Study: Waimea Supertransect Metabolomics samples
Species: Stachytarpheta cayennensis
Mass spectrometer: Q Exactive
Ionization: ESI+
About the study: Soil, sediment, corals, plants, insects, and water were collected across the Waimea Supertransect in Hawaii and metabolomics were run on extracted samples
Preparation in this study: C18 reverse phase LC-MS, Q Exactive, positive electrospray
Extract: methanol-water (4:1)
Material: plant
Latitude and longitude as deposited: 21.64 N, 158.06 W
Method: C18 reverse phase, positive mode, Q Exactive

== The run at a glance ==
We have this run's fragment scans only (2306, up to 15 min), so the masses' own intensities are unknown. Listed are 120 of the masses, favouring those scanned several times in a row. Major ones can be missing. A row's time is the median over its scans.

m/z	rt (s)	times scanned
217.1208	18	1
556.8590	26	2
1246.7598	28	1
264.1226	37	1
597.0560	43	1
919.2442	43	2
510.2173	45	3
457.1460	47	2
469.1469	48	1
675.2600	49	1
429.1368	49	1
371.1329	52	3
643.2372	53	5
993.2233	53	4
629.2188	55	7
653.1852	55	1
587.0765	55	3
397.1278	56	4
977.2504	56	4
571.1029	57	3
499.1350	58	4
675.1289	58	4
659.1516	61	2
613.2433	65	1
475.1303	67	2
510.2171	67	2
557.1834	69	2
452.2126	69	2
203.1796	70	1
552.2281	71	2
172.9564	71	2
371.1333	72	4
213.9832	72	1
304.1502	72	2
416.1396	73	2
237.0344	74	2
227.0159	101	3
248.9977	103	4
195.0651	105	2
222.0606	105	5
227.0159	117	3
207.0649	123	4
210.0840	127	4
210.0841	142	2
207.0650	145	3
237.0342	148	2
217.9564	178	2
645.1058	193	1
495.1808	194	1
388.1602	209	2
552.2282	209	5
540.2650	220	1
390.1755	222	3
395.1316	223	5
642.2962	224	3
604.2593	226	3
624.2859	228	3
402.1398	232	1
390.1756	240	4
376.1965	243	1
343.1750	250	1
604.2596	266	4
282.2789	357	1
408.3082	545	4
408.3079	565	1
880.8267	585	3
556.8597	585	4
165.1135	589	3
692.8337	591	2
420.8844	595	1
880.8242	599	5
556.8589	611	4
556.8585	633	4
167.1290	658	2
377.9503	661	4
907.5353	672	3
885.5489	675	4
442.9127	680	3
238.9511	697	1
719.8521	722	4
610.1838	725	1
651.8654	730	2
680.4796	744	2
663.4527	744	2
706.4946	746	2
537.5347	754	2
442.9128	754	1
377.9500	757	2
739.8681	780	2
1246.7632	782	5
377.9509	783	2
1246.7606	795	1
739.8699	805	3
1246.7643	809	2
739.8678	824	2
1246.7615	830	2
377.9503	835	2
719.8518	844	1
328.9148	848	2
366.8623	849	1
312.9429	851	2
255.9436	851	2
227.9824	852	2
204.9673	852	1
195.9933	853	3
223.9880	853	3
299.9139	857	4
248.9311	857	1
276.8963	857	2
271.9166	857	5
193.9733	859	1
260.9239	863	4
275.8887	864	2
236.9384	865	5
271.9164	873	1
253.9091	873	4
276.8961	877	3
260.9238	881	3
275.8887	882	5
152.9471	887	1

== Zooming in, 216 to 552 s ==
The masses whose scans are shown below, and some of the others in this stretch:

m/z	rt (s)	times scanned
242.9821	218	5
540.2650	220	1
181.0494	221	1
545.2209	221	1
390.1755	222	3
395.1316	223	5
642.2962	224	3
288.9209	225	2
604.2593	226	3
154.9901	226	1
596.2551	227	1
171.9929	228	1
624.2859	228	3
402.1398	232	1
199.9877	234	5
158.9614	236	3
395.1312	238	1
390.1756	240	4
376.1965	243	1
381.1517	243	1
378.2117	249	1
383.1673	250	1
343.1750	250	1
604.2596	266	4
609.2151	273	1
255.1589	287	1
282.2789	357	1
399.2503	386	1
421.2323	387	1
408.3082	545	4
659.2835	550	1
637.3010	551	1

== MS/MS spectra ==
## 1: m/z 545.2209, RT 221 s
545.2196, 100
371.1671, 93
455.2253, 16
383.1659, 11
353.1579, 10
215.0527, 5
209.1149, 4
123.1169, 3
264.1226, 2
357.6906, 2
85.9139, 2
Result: Likely formula C23H38O13 ([M+Na]+, ion C23H38NaO13+).
Fragment ions:
  209.1149 C10H18NaO3+
  215.0527 C7H12NaO6+
  353.1579 C16H26NaO7+
  371.1671 C16H28NaO8+
  455.2253 C21H36NaO9+
  545.2196 C23H38NaO13+ (precursor)

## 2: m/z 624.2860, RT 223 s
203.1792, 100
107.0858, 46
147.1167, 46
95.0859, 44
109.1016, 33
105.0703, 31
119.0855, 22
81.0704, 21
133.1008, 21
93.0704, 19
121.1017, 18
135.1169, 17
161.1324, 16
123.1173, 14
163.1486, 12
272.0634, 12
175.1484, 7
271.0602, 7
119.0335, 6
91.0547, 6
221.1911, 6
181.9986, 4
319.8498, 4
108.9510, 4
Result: Likely formula C27H42O15 ([M+NH4]+, ion C27H46NO15+).
Fragment ions:
  81.0704 C6H9+
  91.0547 C7H7+
  93.0704 C7H9+
  95.0859 C7H11+
  105.0703 C8H9+
  107.0858 C8H11+
  109.1016 C8H13+
  119.0335 C4H7O4+
  119.0855 C9H11+
  121.1017 C9H13+
  123.1173 C9H15+
  133.1008 C10H13+
  135.1169 C10H15+
  147.1167 C11H15+
  161.1324 C12H17+
  163.1486 C12H19+
  175.1484 C13H19+
  203.1792 C15H23+
  221.1911 C15H25O+
  271.0602 C15H11O5+

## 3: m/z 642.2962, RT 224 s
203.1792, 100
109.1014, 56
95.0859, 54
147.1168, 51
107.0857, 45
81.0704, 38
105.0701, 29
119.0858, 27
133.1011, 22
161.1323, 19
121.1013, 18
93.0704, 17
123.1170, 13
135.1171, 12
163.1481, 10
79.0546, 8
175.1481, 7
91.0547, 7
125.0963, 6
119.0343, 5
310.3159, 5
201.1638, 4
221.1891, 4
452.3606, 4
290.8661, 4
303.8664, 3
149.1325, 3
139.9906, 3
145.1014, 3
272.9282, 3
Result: Likely formula C27H44O16 ([M+NH4]+, ion C27H48NO16+).
Fragment ions:
  79.0546 C6H7+
  81.0704 C6H9+
  91.0547 C7H7+
  93.0704 C7H9+
  95.0859 C7H11+
  105.0701 C8H9+
  107.0857 C8H11+
  109.1014 C8H13+
  119.0343 C4H7O4+
  119.0858 C9H11+
  121.1013 C9H13+
  123.1170 C9H15+
  125.0963 C8H13O+
  133.1011 C10H13+
  135.1171 C10H15+
  147.1168 C11H15+
  161.1323 C12H17+
  163.1481 C12H19+
  175.1481 C13H19+
  201.1638 C15H21+
  203.1792 C15H23+

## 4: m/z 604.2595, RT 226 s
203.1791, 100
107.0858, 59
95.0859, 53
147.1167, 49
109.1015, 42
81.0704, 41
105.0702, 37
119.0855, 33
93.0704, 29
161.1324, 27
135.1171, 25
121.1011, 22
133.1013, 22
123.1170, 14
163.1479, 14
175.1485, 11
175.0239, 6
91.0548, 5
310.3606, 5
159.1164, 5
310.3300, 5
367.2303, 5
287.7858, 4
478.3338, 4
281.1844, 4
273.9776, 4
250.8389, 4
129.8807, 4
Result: Likely formula C27H38O14 ([M+NH4]+, ion C27H42NO14+).
Fragment ions:
  81.0704 C6H9+
  91.0548 C7H7+
  93.0704 C7H9+
  95.0859 C7H11+
  105.0702 C8H9+
  107.0858 C8H11+
  109.1015 C8H13+
  119.0855 C9H11+
  121.1011 C9H13+
  123.1170 C9H15+
  133.1013 C10H13+
  135.1171 C10H15+
  147.1167 C11H15+
  159.1164 C12H15+
  161.1324 C12H17+
  163.1479 C12H19+
  175.0239 C6H7O6+
  175.1485 C13H19+
  203.1791 C15H23+

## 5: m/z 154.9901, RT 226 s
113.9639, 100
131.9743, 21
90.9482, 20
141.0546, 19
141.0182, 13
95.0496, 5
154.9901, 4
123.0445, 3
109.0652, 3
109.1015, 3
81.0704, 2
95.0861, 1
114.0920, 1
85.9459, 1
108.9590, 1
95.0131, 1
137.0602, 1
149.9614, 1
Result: Likely iron adduct ion: FeC4H7N2O+.

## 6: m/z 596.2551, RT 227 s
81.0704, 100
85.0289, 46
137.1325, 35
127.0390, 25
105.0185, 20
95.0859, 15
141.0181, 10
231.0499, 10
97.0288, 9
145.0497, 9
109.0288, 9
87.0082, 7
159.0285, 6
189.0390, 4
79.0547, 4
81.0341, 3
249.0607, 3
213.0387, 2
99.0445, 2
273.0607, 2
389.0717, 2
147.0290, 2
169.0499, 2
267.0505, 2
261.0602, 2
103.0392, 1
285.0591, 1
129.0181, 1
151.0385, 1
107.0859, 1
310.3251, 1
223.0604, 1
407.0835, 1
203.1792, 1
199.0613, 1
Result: Likely formula C25H38O15 ([M+NH4]+, ion C25H42NO15+).
Fragment ions:
  79.0547 C6H7+
  81.0704 C6H9+
  85.0289 C4H5O2+
  87.0082 C3H3O3+
  95.0859 C7H11+
  97.0288 C5H5O2+
  105.0185 C3H5O4+
  109.0288 C6H5O2+
  127.0390 C6H7O3+
  137.1325 C10H17+
  141.0181 C6H5O4+
  145.0497 C6H9O4+
  159.0285 C6H7O5+
  189.0390 C7H9O6+
  231.0499 C9H11O7+

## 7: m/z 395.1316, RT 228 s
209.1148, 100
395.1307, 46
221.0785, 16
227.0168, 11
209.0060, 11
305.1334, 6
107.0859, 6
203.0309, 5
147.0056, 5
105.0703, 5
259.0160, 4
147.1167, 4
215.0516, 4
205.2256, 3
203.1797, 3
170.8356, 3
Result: Likely formula C17H24O9 ([M+Na]+, ion C17H24NaO9+). Another ion of the same compound would help confirm this.
Fragment ions:
  105.0703 C8H9+
  107.0859 C8H11+
  147.0056 C6H4NaO3+
  203.0309 C9H8NaO4+
  209.0060 C7H6NaO6+
  209.1148 C10H18NaO3+
  221.0785 C10H14NaO4+
  227.0168 C7H8NaO7+
  395.1307 C17H24NaO9+ (precursor)

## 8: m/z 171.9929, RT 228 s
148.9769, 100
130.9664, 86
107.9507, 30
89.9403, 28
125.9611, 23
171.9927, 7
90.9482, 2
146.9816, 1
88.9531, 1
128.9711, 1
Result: Reads as inorganic or metal-containing ion.

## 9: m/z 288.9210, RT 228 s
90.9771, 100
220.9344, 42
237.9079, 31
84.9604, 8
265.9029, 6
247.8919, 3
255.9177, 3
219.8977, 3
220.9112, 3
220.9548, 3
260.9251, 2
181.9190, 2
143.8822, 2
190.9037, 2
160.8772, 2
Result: Reads as inorganic or metal-containing ion.

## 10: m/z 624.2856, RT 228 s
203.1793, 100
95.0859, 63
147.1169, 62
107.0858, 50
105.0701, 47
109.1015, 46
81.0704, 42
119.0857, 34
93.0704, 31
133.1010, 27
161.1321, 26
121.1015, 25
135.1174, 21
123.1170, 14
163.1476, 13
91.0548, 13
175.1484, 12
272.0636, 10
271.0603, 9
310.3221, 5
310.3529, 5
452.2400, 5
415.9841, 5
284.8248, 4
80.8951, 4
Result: Likely formula C27H42O15 ([M+NH4]+, ion C27H46NO15+).
Fragment ions:
  81.0704 C6H9+
  91.0548 C7H7+
  93.0704 C7H9+
  95.0859 C7H11+
  105.0701 C8H9+
  107.0858 C8H11+
  109.1015 C8H13+
  119.0857 C9H11+
  121.1015 C9H13+
  123.1170 C9H15+
  133.1010 C10H13+
  135.1174 C10H15+
  147.1169 C11H15+
  161.1321 C12H17+
  163.1476 C12H19+
  175.1484 C13H19+
  203.1793 C15H23+
  271.0603 C15H11O5+

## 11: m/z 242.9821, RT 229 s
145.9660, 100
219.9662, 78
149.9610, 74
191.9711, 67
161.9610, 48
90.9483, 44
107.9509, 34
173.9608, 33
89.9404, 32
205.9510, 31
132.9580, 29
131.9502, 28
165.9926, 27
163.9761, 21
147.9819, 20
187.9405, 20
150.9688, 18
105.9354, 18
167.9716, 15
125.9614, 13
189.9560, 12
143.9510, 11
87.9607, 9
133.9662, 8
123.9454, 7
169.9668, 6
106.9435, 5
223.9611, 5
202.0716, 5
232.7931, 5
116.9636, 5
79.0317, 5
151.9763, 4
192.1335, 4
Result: Reads as inorganic or metal-containing ion.

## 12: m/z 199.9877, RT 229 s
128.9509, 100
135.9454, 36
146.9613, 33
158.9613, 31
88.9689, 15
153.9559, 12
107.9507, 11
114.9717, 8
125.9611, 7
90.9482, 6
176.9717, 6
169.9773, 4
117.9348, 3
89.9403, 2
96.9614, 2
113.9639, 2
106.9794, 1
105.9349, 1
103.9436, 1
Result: Reads as inorganic or metal-containing ion.

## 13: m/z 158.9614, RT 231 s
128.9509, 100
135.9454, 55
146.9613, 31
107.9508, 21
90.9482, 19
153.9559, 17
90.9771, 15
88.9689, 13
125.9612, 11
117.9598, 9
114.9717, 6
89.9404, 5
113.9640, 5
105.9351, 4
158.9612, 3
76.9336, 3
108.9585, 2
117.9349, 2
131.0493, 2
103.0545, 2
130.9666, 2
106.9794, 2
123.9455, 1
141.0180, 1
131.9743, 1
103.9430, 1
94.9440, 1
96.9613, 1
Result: Reads as salt cluster ion.

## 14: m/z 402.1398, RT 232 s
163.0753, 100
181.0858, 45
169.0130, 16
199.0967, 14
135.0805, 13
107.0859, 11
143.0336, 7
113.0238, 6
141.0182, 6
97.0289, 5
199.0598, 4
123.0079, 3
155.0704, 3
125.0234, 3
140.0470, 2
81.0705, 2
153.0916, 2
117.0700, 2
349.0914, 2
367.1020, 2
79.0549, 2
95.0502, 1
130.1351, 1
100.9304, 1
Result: Likely formula C17H20O10 ([M+NH4]+, ion C17H24NO10+).
Fragment ions:
  97.0289 C5H5O2+
  107.0859 C8H11+
  113.0238 C5H5O3+
  135.0805 C9H11O+
  141.0182 C6H5O4+
  143.0336 C6H7O4+
  163.0753 C10H11O2+
  169.0130 C7H5O5+
  181.0858 C10H13O3+
  199.0598 C9H11O5+
  199.0967 C10H15O4+

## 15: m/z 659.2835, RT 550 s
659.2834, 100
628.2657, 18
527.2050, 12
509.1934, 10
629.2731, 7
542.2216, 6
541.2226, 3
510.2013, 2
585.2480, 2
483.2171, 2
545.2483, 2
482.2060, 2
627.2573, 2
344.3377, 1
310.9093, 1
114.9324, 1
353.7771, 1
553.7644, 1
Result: Likely formula C37H40N4O6 ([M+Na]+, ion C37H40N4NaO6+). Class: Tetrapyrroles and derivatives.
Fragment ions:
  482.2060 C27H29N3NaO4+
  509.1934 C30H30NaO6+
  510.2013 C28H29N3NaO5+
  527.2050 C31H28N4NaO3+
  541.2226 C32H30N4NaO3+
  585.2480 C34H34N4NaO4+
  627.2573 C36H36N4NaO5+
  628.2657 C36H37N4NaO5+•
  629.2731 C36H38N4NaO5+
  659.2834 C37H40N4NaO6+ (precursor)
Candidates for C37H40N4O6 [M+Na]+, with the chance of each:
  C=CC1=C(C)C2=CC3=NC(=C(CC(=O)OC)C4=NC(=CC5=NC(=CC1=N2)C(C)=C5CC)C(C)=C4C(=O)OC)C(CCC(=O)OC)C3C (19%)
  C=Cc1c2[nH]c(c1C)C=C1NC(=C3c4[nH]c(c(C)c4C(=O)C3C(=O)OC)C=c3[nH]c(c(C=O)c3CC)=C2)C(CCC(=O)OCC)C1C (19%)
  something else (62%)

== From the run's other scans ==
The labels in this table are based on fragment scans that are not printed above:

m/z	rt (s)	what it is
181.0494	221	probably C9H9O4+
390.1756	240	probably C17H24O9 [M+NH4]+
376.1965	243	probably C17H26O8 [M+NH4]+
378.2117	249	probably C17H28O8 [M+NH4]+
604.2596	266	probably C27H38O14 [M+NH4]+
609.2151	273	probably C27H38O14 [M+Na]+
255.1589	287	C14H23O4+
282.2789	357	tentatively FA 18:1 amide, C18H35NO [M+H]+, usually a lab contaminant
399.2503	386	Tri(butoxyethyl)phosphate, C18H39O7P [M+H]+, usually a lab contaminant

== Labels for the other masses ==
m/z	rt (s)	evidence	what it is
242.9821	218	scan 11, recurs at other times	probably an inorganic or metal-containing ion (perhaps background, or a peak's tail)
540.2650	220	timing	probably [M+NH4]+ of the molecule that gives 545.2209 (C23H38O13)
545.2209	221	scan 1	probably C23H38O13 [M+Na]+
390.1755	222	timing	probably [M+NH4]+ of the molecule that gives 395.1316 (C17H24O9)
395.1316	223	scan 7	probably C17H24O9 [M+Na]+
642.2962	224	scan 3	probably C27H44O16 [M+NH4]+
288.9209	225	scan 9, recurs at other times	probably an inorganic or metal-containing ion (perhaps background, or a peak's tail)
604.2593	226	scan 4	probably C27H38O14 [M+NH4]+
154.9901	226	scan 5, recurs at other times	probably an iron adduct ion (perhaps background, or a peak's tail)
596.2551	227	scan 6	probably C25H38O15 [M+NH4]+
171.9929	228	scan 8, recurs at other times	probably an inorganic or metal-containing ion (perhaps background, or a peak's tail)
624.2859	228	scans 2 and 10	probably C27H42O15 [M+NH4]+
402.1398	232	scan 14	probably C17H20O10 [M+NH4]+
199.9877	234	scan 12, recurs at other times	probably an inorganic or metal-containing ion (perhaps background, or a peak's tail)
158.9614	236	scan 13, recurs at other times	probably a salt cluster ion (perhaps background, or a peak's tail)
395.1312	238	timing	probably [M+Na]+ of the molecule that gives 390.1756 (C17H24O9)
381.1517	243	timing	probably [M+Na]+ of the molecule that gives 376.1965 (C17H26O8)
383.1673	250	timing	probably [M+Na]+ of the molecule that gives 378.2117 (C17H28O8)
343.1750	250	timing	probably [M+H-H2O]+ of the molecule that gives 378.2117 (C17H28O8)
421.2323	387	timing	probably [M+Na]+ of the molecule that gives 399.2503 (Tri(butoxyethyl)phosphate), usually a lab contaminant
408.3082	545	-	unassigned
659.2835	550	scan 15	probably C37H40N4O6 [M+Na]+
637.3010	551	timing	probably [M+H]+ of the molecule that gives 659.2835 (C37H40N4O6)

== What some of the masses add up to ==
- At 221 s, 2 masses probably come from one molecule, C23H38O13: 545.2209 [M+Na]+ and 540.2650 [M+NH4]+.
- At 223 s, 2 masses probably come from one molecule, C17H24O9: 395.1316 [M+Na]+ and 390.1755 [M+NH4]+.
- At 240 s, 2 masses probably come from one molecule, C17H24O9: 390.1756 [M+NH4]+ and 395.1312 [M+Na]+.
- At 243 s, 2 masses probably come from one molecule, C17H26O8: 376.1965 [M+NH4]+ and 381.1517 [M+Na]+.
- At 249 s, 3 masses probably come from one molecule, C17H28O8: 378.2117 [M+NH4]+, 383.1673 [M+Na]+ and 343.1750 [M+H-H2O]+.
- At 386 s, 2 masses probably come from one molecule, Tri(butoxyethyl)phosphate (C18H39O7P), usually a lab contaminant: 399.2503 [M+H]+ and 421.2323 [M+Na]+.
- At 550 s, 2 masses probably come from one molecule, C37H40N4O6: 659.2835 [M+Na]+ and 637.3010 [M+H]+.